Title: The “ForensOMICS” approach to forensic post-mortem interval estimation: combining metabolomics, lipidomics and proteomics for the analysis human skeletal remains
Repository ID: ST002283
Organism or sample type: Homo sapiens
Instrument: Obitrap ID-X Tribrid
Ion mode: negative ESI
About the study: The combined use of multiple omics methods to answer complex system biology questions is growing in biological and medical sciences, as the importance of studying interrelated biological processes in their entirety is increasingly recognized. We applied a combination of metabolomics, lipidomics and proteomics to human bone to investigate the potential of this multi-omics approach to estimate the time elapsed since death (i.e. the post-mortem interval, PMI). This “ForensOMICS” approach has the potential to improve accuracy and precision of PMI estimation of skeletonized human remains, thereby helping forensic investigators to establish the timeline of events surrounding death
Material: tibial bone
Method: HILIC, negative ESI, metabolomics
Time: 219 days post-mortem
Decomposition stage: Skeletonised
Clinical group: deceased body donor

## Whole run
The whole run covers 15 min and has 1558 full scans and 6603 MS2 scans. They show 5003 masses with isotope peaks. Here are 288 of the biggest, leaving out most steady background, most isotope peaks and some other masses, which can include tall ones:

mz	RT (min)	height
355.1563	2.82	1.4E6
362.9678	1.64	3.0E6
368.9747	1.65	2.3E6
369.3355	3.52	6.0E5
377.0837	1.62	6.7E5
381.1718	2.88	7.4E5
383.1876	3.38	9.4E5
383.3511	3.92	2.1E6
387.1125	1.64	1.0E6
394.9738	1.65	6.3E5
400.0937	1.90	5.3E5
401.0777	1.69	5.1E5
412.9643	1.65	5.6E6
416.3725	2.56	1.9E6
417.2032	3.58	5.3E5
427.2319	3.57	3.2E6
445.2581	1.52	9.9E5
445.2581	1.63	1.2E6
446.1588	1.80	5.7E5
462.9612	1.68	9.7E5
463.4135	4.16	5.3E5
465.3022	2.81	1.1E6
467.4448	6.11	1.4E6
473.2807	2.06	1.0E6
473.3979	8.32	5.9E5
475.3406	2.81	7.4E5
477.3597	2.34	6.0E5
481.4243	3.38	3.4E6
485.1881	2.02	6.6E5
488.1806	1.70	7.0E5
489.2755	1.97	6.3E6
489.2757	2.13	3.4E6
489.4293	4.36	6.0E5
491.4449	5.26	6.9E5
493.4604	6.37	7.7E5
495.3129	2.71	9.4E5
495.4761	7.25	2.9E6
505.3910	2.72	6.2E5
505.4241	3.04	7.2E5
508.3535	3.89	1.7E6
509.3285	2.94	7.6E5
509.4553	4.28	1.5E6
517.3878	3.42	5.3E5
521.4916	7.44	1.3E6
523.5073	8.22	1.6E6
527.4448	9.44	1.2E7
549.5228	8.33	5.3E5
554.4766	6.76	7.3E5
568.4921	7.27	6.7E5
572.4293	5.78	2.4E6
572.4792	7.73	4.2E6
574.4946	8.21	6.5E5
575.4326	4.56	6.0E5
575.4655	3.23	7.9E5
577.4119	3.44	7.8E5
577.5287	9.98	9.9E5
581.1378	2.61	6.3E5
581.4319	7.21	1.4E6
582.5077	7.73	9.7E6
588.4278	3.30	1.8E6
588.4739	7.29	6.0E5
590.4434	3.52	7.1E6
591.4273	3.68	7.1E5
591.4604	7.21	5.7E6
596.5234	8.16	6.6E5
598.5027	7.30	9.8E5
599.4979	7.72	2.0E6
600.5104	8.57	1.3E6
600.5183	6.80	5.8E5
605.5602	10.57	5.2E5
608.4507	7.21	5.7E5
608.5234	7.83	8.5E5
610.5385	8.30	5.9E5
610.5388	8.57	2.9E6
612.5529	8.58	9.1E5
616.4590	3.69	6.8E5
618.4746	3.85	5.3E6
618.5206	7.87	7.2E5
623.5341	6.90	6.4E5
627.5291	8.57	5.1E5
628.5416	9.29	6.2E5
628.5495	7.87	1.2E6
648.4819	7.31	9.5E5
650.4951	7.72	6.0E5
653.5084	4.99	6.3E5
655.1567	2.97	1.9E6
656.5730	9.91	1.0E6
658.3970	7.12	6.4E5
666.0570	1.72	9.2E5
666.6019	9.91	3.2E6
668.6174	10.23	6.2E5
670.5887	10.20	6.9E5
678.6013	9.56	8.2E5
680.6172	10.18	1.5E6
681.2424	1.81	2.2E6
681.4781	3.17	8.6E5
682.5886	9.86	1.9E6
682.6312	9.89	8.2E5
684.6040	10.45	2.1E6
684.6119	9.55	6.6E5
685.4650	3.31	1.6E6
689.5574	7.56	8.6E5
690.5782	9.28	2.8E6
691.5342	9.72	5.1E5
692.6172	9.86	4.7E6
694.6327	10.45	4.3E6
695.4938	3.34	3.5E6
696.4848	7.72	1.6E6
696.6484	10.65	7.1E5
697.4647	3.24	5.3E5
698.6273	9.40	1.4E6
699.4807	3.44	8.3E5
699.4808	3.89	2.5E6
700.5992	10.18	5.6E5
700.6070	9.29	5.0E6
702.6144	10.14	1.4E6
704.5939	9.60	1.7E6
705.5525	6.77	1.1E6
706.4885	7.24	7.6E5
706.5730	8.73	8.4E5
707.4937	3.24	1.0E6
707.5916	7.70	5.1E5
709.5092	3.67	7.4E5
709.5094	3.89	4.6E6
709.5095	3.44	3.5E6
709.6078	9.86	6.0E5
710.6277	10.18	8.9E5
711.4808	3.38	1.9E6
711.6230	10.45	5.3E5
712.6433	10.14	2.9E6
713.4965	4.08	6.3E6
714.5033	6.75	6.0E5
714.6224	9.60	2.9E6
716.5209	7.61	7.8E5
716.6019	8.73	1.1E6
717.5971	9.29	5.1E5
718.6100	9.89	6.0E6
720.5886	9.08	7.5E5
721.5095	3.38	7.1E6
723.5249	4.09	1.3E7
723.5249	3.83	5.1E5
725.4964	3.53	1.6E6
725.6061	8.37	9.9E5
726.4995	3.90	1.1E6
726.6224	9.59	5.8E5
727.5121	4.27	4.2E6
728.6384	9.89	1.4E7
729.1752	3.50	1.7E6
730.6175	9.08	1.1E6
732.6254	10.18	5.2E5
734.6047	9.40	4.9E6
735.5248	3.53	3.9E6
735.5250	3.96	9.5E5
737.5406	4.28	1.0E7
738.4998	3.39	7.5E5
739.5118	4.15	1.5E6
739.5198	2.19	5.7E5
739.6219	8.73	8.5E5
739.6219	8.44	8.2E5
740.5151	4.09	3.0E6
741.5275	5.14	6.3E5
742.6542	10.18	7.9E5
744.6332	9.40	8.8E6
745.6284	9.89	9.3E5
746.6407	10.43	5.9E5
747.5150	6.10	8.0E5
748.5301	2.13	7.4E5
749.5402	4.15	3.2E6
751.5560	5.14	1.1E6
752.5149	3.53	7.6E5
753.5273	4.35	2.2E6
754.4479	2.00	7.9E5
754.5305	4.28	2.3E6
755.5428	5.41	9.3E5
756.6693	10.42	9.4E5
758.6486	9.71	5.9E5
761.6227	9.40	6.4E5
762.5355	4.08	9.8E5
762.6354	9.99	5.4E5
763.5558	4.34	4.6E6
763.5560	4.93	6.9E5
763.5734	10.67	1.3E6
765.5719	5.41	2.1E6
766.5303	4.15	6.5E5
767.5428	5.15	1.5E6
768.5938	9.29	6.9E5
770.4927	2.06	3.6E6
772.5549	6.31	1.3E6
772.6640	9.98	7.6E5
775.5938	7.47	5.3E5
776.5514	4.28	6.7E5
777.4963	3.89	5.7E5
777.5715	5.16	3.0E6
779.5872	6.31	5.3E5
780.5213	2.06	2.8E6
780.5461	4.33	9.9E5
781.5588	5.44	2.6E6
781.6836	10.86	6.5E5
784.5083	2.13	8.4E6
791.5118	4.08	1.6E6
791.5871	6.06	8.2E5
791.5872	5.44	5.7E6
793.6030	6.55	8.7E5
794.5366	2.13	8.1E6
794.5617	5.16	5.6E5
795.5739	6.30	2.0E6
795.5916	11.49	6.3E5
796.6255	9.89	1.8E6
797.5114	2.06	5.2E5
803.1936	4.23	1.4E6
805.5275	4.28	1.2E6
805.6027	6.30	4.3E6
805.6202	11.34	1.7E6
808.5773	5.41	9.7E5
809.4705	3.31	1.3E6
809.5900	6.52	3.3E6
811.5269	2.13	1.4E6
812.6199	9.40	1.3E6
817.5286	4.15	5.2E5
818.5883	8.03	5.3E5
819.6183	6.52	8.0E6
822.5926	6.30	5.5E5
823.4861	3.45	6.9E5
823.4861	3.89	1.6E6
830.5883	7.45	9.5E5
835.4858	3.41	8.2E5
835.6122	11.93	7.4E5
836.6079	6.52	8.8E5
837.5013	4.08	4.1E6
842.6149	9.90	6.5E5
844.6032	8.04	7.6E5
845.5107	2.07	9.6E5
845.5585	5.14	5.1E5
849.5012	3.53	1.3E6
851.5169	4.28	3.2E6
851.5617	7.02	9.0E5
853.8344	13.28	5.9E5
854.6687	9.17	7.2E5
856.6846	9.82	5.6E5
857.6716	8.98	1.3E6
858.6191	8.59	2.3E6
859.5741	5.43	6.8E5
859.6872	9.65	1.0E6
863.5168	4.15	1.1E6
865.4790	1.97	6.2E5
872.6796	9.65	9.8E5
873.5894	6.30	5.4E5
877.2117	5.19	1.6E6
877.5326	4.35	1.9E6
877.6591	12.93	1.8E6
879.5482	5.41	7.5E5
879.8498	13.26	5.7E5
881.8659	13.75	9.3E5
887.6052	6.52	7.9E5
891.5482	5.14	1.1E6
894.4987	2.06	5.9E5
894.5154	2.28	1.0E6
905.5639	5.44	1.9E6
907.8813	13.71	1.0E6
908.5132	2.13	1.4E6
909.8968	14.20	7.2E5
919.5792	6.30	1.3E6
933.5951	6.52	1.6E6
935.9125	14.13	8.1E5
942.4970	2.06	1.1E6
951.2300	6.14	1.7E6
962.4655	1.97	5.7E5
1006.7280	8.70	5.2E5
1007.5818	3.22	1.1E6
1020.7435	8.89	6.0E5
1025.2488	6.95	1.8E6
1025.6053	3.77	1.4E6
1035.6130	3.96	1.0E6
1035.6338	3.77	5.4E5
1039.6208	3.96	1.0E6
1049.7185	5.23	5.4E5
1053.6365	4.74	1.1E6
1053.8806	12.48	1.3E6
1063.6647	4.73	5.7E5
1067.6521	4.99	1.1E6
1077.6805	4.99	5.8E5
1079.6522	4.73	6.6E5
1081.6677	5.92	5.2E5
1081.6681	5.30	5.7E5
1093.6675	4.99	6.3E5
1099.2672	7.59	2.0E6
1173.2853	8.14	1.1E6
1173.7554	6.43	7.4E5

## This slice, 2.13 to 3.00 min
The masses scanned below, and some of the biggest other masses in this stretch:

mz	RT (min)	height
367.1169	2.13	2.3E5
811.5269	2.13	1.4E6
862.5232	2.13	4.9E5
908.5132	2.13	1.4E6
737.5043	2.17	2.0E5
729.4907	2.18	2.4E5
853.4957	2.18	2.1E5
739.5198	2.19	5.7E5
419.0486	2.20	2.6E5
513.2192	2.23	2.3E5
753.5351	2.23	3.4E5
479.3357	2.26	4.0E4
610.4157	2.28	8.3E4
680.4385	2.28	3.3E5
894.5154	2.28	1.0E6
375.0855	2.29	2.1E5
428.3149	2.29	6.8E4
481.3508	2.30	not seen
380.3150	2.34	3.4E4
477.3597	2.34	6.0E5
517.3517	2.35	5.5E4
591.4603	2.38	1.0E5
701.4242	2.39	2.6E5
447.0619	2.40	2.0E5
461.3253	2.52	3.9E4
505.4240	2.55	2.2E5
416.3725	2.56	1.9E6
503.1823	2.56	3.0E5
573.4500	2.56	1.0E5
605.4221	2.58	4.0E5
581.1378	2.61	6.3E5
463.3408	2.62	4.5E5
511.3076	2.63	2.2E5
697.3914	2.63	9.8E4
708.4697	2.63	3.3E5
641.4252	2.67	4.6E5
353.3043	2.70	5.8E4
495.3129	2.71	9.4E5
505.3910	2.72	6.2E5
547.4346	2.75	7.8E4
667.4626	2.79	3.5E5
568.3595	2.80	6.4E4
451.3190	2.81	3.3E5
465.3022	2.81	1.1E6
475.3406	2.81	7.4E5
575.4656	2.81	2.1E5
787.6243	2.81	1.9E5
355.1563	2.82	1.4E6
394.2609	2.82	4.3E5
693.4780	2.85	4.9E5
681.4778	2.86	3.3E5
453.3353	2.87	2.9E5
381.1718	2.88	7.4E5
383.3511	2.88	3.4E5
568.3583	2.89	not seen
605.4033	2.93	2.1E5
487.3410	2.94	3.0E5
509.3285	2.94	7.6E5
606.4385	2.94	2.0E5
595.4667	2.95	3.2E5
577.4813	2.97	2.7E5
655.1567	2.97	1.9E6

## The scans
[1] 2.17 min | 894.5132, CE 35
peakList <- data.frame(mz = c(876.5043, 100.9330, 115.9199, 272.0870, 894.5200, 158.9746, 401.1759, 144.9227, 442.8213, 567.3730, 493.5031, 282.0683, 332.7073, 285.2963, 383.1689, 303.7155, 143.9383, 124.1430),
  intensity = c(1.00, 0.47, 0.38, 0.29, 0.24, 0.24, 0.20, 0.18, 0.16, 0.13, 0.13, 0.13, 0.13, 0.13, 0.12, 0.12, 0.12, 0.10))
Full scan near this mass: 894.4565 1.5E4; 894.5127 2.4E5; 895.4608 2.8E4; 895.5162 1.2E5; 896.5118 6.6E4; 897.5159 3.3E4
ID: Tentative composition C41H71F3N7O11-. Another ion of the same compound would help confirm this. Estimated probability 0.80.
Peak formulas, by exact mass: 285.2963 C19H38F-; 876.5043 C41H69F3N7O10- (loss of H2O); 894.5200 C41H71F3N7O11- (precursor)

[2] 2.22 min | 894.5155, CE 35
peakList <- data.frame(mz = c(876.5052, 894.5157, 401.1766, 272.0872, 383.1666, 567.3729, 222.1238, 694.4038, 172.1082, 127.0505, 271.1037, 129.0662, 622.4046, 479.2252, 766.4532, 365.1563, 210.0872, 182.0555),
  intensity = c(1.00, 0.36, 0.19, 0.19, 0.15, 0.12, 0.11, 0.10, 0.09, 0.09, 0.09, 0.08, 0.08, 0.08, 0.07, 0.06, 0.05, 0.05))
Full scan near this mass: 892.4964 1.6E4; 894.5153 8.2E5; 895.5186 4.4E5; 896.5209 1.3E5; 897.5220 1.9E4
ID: Tentative composition C43H72N7O13-. Estimated probability 0.69.
Chance of each structure for C43H73N7O13 [M-H]-: 0.27 Verucopeptin, CCC(C)CC(C)CC(C)C=C(C)C1OC(O)(C(C)(O)C(=O)NC2C(=O)N3NCCCC3C(=O)N(O)CC(=O)N(C)CC(=O)NCC(=O)N(C)CC(=O)OC2C(C)C)CCC1OC; 0.73 something else
Peak formulas, by exact mass: 127.0505 C5H7N2O2-; 129.0662 C5H9N2O2-; 172.1082 C7H14N3O2-; 182.0555 C7H8N3O3-; 210.0872 C9H12N3O3-; 222.1238 C11H16N3O2-; 876.5052 C43H70N7O12- (loss of H2O); 894.5157 C43H72N7O13- (precursor)

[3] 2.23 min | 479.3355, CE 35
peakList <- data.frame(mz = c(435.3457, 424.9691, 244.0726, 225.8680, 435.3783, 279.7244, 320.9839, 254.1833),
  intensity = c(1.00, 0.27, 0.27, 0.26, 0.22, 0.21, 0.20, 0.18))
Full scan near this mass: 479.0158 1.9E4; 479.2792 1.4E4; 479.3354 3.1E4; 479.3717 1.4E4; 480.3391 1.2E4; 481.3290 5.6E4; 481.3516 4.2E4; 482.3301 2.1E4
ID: Tentative composition C28H47O6-. A better scan would help confirm this. The spectrum may be mixed.

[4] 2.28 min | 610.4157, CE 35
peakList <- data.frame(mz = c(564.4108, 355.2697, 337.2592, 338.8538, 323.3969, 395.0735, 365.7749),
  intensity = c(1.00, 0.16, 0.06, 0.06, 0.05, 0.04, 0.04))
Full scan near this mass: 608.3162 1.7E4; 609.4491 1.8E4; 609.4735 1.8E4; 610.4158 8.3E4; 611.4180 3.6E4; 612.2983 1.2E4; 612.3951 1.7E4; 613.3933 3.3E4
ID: Precursor loses CH2O2 to 564.4108. Candidate ion formulas, none certain: C30H60NO11- 0.47.

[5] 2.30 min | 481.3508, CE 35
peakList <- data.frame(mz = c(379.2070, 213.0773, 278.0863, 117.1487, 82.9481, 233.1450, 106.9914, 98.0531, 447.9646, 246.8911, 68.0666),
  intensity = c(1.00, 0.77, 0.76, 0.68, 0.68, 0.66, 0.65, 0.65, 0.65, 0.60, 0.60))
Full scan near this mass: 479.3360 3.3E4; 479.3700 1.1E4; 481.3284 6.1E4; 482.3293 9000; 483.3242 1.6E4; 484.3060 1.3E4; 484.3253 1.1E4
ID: Tentative composition C28H49O6-. A better scan would help confirm this. Much of the strong signal is not assigned to this ion.

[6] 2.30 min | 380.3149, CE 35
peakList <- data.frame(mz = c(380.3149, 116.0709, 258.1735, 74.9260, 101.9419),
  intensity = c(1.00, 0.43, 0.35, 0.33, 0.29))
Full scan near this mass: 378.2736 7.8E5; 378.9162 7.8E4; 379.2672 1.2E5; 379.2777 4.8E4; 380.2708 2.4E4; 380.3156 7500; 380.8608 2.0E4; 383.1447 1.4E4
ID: The ion is C23H42NO3-. A better scan would help confirm this. The spectrum may be mixed.

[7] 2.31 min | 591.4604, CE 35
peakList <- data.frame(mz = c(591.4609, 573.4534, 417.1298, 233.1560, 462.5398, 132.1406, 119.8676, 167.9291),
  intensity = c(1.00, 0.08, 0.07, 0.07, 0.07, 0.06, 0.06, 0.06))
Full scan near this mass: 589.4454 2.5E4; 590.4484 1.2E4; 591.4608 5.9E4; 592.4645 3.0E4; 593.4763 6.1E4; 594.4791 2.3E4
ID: The ion is C36H63O6-. A better scan would help confirm this.

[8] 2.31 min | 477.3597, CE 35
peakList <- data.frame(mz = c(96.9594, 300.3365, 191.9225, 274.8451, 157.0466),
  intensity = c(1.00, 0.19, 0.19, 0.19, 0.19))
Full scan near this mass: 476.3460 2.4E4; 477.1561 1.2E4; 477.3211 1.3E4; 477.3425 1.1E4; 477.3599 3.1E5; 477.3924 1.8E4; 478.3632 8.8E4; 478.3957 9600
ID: Tentative composition C29H49O5-. Another ion of the same compound would help confirm this. Much of the strong signal is not assigned to this ion.

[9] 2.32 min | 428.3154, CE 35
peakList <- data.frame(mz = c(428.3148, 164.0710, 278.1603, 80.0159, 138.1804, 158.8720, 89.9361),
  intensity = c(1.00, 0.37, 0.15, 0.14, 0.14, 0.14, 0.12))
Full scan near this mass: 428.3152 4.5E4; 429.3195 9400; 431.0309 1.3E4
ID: Tentative composition C27H42NO3-.

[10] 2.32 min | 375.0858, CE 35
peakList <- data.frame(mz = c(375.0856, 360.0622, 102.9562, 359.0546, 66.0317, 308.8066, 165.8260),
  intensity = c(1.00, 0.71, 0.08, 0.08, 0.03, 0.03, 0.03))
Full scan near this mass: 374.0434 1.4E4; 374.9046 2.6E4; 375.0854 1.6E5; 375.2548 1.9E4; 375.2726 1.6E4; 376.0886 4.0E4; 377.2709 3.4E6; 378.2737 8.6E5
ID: C22H15O6-; most likely C22H16O6 as [M-H]-. No structure assigned. Estimated probability 0.84.
Peak formulas, by exact mass: 359.0546 C21H11O6- (loss of CH4); 375.0856 C22H15O6- (precursor)

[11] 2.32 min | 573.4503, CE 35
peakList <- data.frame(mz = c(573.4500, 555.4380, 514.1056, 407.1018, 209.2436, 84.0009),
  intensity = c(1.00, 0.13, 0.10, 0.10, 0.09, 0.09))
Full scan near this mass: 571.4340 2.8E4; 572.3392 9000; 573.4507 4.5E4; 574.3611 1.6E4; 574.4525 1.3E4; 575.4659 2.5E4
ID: Tentative composition C36H61O5-. Another ion of the same compound would help confirm this.

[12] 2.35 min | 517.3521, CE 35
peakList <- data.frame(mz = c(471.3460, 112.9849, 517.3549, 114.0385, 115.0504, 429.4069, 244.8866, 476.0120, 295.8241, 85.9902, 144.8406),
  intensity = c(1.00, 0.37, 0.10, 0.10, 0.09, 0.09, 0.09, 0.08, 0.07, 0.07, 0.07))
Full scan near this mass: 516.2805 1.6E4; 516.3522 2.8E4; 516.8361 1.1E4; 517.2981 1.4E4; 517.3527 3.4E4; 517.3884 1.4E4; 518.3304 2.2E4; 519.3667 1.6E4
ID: The ion is C31H49O6-. Estimated probability 0.96. Likely class: Prenol lipids.
Peak formulas, by exact mass: 471.3460 C30H47O4- (loss of CH2O2); 517.3549 C31H49O6- (precursor)

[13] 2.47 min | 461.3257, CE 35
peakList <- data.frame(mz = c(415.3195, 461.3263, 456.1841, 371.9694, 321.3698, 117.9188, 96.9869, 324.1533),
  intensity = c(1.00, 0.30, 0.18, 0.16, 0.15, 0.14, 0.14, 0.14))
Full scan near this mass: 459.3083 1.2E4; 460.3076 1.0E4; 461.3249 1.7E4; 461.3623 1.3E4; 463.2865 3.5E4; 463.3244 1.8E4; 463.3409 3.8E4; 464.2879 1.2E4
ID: The ion is C28H45O5-. Estimated probability 0.95.
Peak formulas, by exact mass: 415.3195 C27H43O3- (loss of CH2O2); 461.3263 C28H45O5- (precursor)

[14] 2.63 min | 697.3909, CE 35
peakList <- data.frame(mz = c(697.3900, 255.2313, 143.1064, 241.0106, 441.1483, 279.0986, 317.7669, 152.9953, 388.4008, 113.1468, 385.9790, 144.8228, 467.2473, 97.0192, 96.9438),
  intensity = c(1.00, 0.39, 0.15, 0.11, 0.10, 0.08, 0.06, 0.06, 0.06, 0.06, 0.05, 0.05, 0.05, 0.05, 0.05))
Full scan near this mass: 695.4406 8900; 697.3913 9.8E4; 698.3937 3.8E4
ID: [M-H]- of PI 8:0_16:0, C33H63O13P (rule-based lipid annotation).
Peak formulas, by exact mass: 143.1064 C8H15O2-; 152.9953 C3H6O5P-; 241.0106 C6H10O8P-; 255.2313 C16H31O2-; 279.0986 C11H20O6P-; 441.1483 C17H30O11P-; 697.3900 C33H62O13P- (precursor)

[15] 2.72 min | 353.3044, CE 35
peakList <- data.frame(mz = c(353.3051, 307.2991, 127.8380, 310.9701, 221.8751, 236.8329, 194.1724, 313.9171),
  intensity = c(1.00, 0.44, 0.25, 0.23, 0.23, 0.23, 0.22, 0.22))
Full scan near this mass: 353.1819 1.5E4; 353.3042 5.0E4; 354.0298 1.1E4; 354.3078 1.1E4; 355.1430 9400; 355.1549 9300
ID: Tentative composition C22H41O3-. Another ion of the same compound would help confirm this.

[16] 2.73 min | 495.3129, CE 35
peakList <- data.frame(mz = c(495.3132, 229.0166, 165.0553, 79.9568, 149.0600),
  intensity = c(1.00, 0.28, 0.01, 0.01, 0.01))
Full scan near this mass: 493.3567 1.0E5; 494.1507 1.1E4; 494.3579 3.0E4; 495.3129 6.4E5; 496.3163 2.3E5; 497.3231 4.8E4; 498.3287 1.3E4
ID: The ion is C28H47O5S-. Estimated probability 0.92. Likely class: Prenol lipids.
Peak formulas, by exact mass: 165.0553 C9H9O3-; 229.0166 C9H9O5S-; 495.3132 C28H47O5S- (precursor)

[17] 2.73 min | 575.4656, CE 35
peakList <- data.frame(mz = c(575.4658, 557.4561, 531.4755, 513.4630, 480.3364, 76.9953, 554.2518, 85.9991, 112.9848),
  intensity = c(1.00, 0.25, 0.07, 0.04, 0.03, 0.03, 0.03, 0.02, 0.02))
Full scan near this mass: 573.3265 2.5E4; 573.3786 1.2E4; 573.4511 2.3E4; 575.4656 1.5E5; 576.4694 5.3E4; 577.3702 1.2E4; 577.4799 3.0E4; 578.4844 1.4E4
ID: C36H63O5-; most likely C36H64O5 as [M-H]-. No structure assigned. Estimated probability 0.95.
Peak formulas, by exact mass: 513.4630 C35H61O2- (loss of CH2O3); 531.4755 C35H63O3- (loss of CO2); 557.4561 C36H61O4- (loss of H2O); 575.4658 C36H63O5- (precursor)

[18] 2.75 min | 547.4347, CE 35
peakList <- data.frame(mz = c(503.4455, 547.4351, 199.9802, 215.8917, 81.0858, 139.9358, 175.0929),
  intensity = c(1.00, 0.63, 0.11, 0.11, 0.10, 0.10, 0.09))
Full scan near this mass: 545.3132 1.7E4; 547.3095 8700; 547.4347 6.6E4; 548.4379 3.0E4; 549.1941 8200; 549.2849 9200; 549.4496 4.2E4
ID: Tentative composition C34H59O5-. Another ion of the same compound would help confirm this. Estimated probability 0.90.
Peak formulas, by exact mass: 503.4455 C33H59O3- (loss of CO2); 547.4351 C34H59O5- (precursor)

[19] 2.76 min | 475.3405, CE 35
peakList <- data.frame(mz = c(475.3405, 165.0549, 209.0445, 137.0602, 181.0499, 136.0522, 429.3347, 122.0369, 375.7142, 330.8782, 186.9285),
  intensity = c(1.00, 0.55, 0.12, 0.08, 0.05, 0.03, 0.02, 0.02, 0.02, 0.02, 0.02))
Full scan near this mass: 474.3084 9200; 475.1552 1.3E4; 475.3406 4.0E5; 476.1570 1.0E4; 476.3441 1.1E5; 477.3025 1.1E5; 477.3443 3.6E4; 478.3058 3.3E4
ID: The ion is C29H47O5-. Estimated probability 0.99.
Peak formulas, by exact mass: 137.0602 C8H9O2-; 165.0549 C9H9O3-; 181.0499 C9H9O4-; 209.0445 C10H9O5-; 429.3347 C28H45O3- (loss of CH2O2); 475.3405 C29H47O5- (precursor)

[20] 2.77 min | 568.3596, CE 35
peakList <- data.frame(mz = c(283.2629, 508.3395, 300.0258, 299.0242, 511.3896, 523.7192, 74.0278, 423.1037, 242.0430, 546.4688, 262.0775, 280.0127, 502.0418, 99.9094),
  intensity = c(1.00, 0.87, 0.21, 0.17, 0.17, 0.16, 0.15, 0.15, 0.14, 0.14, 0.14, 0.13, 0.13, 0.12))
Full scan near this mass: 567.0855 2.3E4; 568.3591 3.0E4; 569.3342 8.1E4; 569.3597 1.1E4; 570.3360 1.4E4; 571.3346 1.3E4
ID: Lipid: LPC 18:0 (C26H54NO7P, [M+HCOO]-).
Peak formulas, by exact mass: 283.2629 C18H35O2-; 508.3395 C25H51NO7P- (loss of C2H4O2)

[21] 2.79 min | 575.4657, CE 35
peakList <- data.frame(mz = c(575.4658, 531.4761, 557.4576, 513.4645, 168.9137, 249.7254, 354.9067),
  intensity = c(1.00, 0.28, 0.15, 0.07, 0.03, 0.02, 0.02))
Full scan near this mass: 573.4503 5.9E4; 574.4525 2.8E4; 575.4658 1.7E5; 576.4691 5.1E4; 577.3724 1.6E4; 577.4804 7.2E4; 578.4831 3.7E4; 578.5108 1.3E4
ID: C36H63O5-; most likely C36H64O5 as [M-H]-. No structure assigned. Estimated probability 0.98.
Peak formulas, by exact mass: 513.4645 C35H61O2- (loss of CH2O3); 531.4761 C35H63O3- (loss of CO2); 557.4576 C36H61O4- (loss of H2O); 575.4658 C36H63O5- (precursor)

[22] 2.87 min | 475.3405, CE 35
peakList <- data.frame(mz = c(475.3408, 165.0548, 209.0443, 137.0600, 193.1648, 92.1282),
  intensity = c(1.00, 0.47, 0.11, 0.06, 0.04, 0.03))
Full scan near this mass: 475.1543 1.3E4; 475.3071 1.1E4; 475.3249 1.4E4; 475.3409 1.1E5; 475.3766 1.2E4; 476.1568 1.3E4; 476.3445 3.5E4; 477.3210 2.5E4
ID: The ion is C29H47O5-. Estimated probability 0.99.
Peak formulas, by exact mass: 137.0600 C8H9O2-; 165.0548 C9H9O3-; 209.0443 C10H9O5-; 475.3408 C29H47O5- (precursor)

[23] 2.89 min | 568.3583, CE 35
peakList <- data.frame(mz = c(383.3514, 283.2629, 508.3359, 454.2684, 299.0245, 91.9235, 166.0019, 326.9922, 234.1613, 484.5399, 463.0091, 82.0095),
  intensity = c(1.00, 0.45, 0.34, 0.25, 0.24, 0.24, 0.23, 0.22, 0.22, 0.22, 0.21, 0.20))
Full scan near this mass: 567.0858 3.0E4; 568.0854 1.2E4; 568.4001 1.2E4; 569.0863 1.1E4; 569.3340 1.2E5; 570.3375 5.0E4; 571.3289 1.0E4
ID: LPC 18:0, C26H54NO7P, [M+HCOO]-; lysophosphatidylcholine by its class-specific fragments. Branching and the place of the chain on the backbone are not determined.
Peak formulas, by exact mass: 283.2629 C18H35O2-; 383.3514 C24H47O3-; 508.3359 C25H51NO7P- (loss of C2H4O2)

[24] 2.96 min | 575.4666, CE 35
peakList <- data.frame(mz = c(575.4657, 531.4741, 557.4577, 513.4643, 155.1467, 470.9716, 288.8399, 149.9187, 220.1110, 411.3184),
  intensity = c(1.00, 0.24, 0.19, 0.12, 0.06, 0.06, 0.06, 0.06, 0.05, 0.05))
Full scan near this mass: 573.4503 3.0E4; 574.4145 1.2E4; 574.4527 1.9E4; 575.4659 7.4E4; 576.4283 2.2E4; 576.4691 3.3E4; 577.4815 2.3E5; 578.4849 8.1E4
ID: C36H63O5-; most likely C36H64O5 as [M-H]-. No structure assigned. Estimated probability 0.93.
Peak formulas, by exact mass: 513.4643 C35H61O2- (loss of CH2O3); 531.4741 C35H63O3- (loss of CO2); 557.4577 C36H61O4- (loss of H2O); 575.4657 C36H63O5- (precursor)

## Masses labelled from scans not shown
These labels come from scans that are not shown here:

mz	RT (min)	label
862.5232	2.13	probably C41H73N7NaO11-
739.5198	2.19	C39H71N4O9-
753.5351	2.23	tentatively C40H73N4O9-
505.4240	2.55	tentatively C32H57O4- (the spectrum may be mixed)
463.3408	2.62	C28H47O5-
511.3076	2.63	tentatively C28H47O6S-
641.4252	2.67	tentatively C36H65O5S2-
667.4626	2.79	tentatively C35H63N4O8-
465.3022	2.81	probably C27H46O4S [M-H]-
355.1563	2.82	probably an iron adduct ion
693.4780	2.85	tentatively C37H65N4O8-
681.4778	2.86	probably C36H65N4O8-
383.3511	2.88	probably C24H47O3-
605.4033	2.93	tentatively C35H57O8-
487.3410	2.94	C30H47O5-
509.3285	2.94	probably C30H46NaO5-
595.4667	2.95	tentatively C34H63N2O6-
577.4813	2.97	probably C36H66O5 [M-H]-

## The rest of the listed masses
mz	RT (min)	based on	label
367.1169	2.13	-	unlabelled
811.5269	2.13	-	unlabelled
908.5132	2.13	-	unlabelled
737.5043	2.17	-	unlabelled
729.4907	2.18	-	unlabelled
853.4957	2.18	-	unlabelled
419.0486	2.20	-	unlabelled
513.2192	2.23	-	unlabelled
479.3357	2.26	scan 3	tentatively C28H47O6- (the spectrum may be mixed)
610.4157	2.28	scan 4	unlabelled
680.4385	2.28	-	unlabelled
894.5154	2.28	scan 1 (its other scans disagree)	tentatively C41H71F3N7O11-
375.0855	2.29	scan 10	probably C22H16O6 [M-H]-
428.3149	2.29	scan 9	tentatively C27H42NO3-
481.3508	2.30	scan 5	tentatively C28H49O6- (the spectrum may be mixed) (not in the survey scan, so doubtful)
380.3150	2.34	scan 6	probably C23H42NO3- (the spectrum may be mixed)
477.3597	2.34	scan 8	tentatively C29H49O5- (the spectrum may be mixed)
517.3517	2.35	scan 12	C31H49O6-
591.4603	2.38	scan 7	probably C36H63O6-
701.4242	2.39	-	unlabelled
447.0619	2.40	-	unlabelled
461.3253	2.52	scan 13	C28H45O5-
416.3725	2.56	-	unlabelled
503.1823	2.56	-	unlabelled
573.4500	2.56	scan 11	tentatively C36H61O5-
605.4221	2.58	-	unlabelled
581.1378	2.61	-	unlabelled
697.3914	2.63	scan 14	PI 8:0_16:0, C33H63O13P [M-H]-
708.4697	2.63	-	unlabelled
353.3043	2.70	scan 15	tentatively C22H41O3-
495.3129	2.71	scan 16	C28H47O5S-
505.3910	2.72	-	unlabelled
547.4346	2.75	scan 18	tentatively C34H59O5-
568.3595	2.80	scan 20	LPC 18:0, C26H54NO7P [M+HCOO]-
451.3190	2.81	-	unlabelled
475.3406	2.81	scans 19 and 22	C29H47O5-
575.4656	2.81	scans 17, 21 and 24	probably C36H64O5 [M-H]-
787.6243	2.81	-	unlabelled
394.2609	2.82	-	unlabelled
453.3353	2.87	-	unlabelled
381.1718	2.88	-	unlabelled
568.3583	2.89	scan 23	LPC 18:0, C26H54NO7P [M+HCOO]- (not in the survey scan, so doubtful)
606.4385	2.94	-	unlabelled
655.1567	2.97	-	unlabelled